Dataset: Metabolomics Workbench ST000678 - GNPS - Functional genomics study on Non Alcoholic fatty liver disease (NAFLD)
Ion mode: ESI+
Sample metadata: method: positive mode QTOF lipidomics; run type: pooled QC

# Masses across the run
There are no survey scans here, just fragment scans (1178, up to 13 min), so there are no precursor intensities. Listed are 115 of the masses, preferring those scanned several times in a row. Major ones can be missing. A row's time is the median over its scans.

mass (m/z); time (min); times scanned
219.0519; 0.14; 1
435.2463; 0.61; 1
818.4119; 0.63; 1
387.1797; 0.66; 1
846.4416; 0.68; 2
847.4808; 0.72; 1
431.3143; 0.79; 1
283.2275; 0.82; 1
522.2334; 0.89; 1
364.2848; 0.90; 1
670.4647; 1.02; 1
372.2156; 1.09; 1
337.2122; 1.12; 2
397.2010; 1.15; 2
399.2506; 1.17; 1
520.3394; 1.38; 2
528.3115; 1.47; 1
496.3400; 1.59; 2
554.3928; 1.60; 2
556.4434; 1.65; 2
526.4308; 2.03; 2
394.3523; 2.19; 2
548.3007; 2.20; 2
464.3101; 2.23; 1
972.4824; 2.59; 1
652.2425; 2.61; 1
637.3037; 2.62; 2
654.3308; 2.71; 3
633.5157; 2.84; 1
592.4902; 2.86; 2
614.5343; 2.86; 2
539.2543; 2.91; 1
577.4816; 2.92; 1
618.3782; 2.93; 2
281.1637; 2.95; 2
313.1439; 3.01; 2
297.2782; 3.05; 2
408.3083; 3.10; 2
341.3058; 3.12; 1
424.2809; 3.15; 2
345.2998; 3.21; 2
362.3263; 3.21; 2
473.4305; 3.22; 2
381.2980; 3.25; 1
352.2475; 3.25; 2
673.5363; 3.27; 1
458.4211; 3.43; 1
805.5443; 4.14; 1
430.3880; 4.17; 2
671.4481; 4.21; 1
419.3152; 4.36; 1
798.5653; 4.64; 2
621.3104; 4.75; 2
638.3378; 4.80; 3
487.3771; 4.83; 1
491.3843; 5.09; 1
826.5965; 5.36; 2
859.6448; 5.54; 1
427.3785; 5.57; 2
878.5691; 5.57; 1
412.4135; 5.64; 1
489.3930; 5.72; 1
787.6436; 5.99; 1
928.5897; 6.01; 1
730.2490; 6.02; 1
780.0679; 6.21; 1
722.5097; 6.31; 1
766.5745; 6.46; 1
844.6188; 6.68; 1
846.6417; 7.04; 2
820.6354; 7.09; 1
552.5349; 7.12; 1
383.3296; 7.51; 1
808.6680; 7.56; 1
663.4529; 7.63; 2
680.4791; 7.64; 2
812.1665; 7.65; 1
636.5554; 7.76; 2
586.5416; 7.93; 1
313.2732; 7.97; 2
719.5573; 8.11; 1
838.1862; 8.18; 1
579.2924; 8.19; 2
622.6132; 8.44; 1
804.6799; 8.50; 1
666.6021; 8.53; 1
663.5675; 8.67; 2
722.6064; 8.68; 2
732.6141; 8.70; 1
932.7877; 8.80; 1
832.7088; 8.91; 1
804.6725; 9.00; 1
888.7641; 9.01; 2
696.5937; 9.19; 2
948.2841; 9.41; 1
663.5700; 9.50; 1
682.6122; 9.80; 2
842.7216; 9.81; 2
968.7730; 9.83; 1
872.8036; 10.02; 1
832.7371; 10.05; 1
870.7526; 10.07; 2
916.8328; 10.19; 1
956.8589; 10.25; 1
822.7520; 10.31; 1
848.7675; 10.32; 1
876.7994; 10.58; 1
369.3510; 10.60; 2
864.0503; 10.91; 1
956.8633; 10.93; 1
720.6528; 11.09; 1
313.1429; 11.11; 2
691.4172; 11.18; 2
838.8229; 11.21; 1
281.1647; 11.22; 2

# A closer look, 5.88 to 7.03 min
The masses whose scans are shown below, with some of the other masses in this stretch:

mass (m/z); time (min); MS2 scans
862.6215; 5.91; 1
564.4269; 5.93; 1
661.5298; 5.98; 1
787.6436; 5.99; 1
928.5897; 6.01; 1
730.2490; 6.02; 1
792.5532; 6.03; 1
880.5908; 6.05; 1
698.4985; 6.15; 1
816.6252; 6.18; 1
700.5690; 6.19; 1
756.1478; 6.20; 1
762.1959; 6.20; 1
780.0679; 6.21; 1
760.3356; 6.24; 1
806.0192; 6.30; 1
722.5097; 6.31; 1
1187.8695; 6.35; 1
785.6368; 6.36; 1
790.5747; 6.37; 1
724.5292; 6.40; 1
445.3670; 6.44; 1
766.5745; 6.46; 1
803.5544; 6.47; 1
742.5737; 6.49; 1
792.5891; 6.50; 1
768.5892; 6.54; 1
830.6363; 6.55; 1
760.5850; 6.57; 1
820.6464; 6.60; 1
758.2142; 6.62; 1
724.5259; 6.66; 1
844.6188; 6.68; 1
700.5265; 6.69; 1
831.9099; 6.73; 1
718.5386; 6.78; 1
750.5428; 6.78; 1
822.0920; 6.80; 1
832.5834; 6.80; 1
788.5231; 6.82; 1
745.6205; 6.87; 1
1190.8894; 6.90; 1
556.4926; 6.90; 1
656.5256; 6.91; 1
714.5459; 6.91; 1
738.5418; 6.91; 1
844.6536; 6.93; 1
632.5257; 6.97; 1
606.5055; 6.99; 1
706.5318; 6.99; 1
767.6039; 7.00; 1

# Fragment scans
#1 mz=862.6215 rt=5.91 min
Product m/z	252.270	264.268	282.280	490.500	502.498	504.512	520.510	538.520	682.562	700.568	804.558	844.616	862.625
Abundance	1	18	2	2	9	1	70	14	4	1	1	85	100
Tentatively the lipid Hex2Cer 34:1;O2 (C46H87NO13, [M+H]+). Estimated probability 0.67.
Peak assignments: 264.268 C18H34N+; 502.498 C34H64NO+; 520.510 C34H66NO2+; 538.520 C34H68NO3+; 682.562 C40H76NO7+; 844.616 C46H86NO12+ (H2O lost); 862.625 C46H88NO13+ (precursor)

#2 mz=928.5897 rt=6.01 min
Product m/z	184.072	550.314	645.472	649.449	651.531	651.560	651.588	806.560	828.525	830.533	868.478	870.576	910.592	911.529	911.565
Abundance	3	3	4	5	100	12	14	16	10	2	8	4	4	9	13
[M+NH4]+ of PI 40:6, C49H83O13P (rule-based lipid annotation).
Peak assignments: 911.565 C49H84O13P+ (NH3 lost)

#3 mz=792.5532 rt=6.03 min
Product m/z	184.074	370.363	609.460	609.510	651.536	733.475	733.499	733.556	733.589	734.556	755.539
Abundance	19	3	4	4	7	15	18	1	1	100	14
Best ion formula, uncertain: C45H79NO8P+.

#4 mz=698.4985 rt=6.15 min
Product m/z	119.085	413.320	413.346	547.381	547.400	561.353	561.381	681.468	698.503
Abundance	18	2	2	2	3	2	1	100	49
Best ion formula, uncertain: C42H68NO7+. Estimated probability 0.58.
Peak assignments: 119.085 C9H11+; 681.468 C42H65O7+ (NH3 lost); 698.503 C42H68NO7+ (precursor)
Possible structures for C42H64O7 [M+NH4]+ (probability): 14% CCCCCCCCCCCCCCCCCC(=O)OCC(O)C1OC(c2ccc(C)c(C)c2)OC2COC(c3ccc(C)c(C)c3)OC21; 86% other

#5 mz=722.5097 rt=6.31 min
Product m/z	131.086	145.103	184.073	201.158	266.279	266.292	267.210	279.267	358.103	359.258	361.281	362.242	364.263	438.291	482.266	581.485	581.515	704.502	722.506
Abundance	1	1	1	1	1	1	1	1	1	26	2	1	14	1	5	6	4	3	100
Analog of PE O-36:5; mass difference -2.0157, -H2. Formula C41H72NO7P, [M+H]+. Treat the relationship as a lead only.
Peak assignments: 131.086 C10H11+; 267.210 C20H27+; 279.267 C19H35O+; 359.258 C23H35O3+; 482.266 C25H41NO6P+; 722.506 C41H73NO7P+ (precursor)

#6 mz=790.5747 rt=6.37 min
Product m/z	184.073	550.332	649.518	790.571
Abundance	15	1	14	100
Probably PC O-38:7, C46H80NO7P, as [M+H]+. Estimated probability 0.86.
Peak assignments: 184.073 C5H15NO4P+; 550.332 C30H49NO6P+; 790.571 C46H81NO7P+ (precursor)

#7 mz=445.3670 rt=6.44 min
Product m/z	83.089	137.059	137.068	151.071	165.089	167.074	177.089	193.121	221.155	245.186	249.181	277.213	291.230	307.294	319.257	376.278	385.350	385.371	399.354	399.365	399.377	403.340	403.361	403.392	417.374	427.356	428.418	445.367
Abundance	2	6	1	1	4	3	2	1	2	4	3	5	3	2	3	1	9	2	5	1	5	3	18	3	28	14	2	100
Best ion formula, uncertain: C29H49O3+.

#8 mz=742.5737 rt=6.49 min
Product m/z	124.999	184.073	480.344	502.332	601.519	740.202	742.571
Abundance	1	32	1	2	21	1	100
Lipid: PC O-34:3 (C42H80NO7P, [M+H]+).
Peak assignments: 184.073 C5H15NO4P+; 502.332 C26H49NO6P+; 601.519 C39H69O4+; 742.571 C42H81NO7P+ (precursor)

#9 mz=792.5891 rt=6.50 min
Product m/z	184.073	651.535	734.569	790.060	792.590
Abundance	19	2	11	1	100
C46H83NO7P+; most likely C46H82NO7P as [M+H]+. No structure assigned. Estimated probability 0.84. Class: Glycerophospholipids.
Peak assignments: 184.073 C5H15NO4P+; 792.590 C46H83NO7P+ (precursor)

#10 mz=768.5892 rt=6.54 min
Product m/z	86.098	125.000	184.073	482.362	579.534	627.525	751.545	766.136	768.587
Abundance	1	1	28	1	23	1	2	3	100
ether phosphatidylcholine; PC O-36:4; C44H82NO7P; [M+H]+.
Peak assignments: 125.000 C2H6O4P+; 184.073 C5H15NO4P+; 579.534 C37H71O4+; 768.587 C44H83NO7P+ (precursor)

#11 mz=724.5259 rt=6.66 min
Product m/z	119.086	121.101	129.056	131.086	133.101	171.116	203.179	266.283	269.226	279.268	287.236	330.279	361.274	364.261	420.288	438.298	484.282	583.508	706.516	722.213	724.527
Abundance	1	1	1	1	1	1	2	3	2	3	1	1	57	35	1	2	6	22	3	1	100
Tentatively the lipid PE O-36:5 (C41H74NO7P, [M+H]+). Estimated probability 0.59.
Peak assignments: 203.179 C15H23+; 266.283 C18H36N+; 279.268 C19H35O+; 361.274 C23H37O3+; 484.282 C25H43NO6P+; 583.508 C39H67O3+; 706.516 C41H73NO6P+ (H2O lost); 724.527 C41H75NO7P+ (precursor)

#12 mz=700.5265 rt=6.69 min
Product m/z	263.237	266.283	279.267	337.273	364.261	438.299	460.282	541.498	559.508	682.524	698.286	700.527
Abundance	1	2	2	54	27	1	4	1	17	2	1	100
Tentatively the lipid PE O-34:3 (C39H74NO7P, [M+H]+). Estimated probability 0.58.
Peak assignments: 337.273 C21H37O3+; 460.282 C23H43NO6P+; 559.508 C37H67O3+; 700.527 C39H75NO7P+ (precursor)

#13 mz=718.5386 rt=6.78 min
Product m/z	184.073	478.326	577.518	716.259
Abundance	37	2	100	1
The ion is C39H77NO8P+. Estimated probability 0.99. Class: Glycerophospholipids.
Peak assignments: 184.073 C5H15NO4P+; 577.518 C37H69O4+

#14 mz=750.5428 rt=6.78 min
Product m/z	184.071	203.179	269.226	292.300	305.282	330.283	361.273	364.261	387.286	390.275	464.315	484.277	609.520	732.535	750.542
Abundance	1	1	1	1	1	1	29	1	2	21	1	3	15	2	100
C43H77NO7P+; most likely C43H76NO7P as [M+H]+. No structure assigned. Estimated probability 0.99. Class: Glycerophospholipids.
Peak assignments: 292.300 C20H38N+; 361.273 C23H37O3+; 390.275 C20H41NO4P+; 732.535 C43H75NO6P+ (H2O lost); 750.542 C43H77NO7P+ (precursor)

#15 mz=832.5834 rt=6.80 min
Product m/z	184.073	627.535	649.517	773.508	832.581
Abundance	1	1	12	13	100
C46H84NNaO8P+; most likely C46H84NO8P as [M+Na]+. No structure assigned. Estimated probability 0.80. Class: Glycerophospholipids.
Peak assignments: 773.508 C43H75NaO8P+ (C3H9N lost); 832.581 C46H84NNaO8P+ (precursor)

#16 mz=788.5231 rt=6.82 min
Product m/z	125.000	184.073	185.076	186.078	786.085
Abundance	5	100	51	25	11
Level 4: C45H75NO8P+.
Peak assignments: 125.000 C2H6O4P+; 184.073 C5H15NO4P+

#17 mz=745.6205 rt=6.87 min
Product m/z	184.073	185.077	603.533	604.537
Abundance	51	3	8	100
The ion is C42H86N2O6P+.

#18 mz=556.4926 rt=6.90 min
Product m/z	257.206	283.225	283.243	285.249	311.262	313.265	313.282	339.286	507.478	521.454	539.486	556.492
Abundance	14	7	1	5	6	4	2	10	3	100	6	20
Neutral losses: H2O + NH3 to 521.454. Candidate ion formulas, none certain: C33H66NO5+, score 0.60. Top candidate: [M+NH4]+ of C33H62O5. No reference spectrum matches.

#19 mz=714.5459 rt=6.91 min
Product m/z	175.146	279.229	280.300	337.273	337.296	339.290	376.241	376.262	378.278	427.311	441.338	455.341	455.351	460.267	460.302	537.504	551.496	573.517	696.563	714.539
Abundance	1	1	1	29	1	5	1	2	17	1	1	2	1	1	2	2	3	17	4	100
The ion is C40H77NO7P+. Estimated probability 0.99. Class: Glycerophospholipids.
Peak assignments: 280.300 C19H38N+; 337.273 C21H37O3+; 339.290 C21H39O3+; 455.351 C23H52O6P+; 537.504 C38H65O+; 714.539 C40H77NO7P+ (precursor)

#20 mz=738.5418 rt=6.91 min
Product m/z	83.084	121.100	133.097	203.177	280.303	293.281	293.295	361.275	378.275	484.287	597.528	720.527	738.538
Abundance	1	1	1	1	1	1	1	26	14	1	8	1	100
Best ion formula, uncertain: C42H77NO7P+. This spectrum alone may not be enough to confirm it. Estimated probability 0.69.
Peak assignments: 361.275 C23H37O3+; 378.275 C19H41NO4P+; 738.538 C42H77NO7P+ (precursor)

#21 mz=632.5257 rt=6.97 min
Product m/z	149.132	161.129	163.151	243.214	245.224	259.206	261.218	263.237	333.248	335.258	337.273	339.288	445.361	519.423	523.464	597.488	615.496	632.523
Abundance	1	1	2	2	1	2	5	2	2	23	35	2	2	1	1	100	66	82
[M+NH4]+ of DG 18:2_18:3, C39H66O5 (rule-based lipid annotation). Double-bond positions are not determined.
Peak assignments: 335.258 C21H35O3+; 337.273 C21H37O3+; 597.488 C39H65O4+ (H2O + NH3 lost); 615.496 C39H67O5+ (NH3 lost); 632.523 C39H70NO5+ (precursor)

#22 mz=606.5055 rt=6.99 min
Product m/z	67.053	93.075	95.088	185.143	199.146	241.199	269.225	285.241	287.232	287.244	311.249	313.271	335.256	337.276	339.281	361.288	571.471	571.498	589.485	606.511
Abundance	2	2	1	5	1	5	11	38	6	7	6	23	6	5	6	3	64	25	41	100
The ion is C37H68NO5+. Estimated probability 0.98. Class: Glycerolipids.
Peak assignments: 269.225 C20H29+; 285.241 C17H33O3+; 313.271 C19H37O3+; 335.256 C21H35O3+; 571.471 C37H63O4+ (H2O + NH3 lost); 571.498 C37H65NO3+•; 589.485 C37H65O5+ (NH3 lost); 606.511 C37H68NO5+ (precursor)

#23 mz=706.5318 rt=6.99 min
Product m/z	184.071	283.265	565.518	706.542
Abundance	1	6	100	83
The ion is C38H77NO8P+. Estimated probability 0.98. Class: Glycerophospholipids.
Peak assignments: 565.518 C36H69O4+; 706.542 C38H77NO8P+ (precursor)

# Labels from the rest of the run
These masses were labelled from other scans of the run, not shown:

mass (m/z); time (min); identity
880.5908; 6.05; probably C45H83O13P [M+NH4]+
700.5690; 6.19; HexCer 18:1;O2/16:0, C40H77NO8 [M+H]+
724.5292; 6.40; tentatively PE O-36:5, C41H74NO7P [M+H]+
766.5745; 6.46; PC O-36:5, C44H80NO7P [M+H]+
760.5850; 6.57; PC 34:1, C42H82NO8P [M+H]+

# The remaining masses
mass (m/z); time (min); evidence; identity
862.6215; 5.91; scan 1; tentatively Hex2Cer 34:1;O2, C46H87NO13 [M+H]+
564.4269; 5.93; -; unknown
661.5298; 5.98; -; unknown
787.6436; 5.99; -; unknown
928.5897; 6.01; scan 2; PI 40:6, C49H83O13P [M+NH4]+
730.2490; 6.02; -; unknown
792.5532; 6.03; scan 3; tentatively C45H79NO8P+
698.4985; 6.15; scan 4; tentatively C42H68NO7+
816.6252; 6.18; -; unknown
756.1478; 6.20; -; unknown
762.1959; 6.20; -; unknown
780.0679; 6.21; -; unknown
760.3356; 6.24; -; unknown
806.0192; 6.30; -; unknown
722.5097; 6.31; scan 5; probably C41H72NO7P [M+H]+
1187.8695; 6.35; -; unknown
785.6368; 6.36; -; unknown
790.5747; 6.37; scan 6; likely PC O-38:7, C46H80NO7P [M+H]+
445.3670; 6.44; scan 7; tentatively C29H49O3+
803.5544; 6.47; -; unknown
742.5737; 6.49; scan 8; PC O-34:3, C42H80NO7P [M+H]+
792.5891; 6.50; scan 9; probably C46H82NO7P [M+H]+
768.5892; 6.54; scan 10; PC O-36:4, C44H82NO7P [M+H]+
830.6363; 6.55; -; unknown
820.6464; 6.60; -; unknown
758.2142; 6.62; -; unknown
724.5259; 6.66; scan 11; tentatively PE O-36:5, C41H74NO7P [M+H]+
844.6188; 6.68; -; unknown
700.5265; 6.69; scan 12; tentatively PE O-34:3, C39H74NO7P [M+H]+
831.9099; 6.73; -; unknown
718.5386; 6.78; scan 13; C39H77NO8P+
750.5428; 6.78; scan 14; probably C43H76NO7P [M+H]+
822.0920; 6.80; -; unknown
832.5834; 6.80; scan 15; probably C46H84NO8P [M+Na]+
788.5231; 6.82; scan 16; C45H75NO8P+
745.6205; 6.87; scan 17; probably C42H86N2O6P+
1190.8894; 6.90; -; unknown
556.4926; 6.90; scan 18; unknown
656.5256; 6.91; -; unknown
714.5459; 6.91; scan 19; C40H77NO7P+
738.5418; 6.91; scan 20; tentatively C42H77NO7P+
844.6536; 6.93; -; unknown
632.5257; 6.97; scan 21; DG 18:2_18:3, C39H66O5 [M+NH4]+
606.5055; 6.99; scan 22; C37H68NO5+
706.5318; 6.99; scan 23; C38H77NO8P+
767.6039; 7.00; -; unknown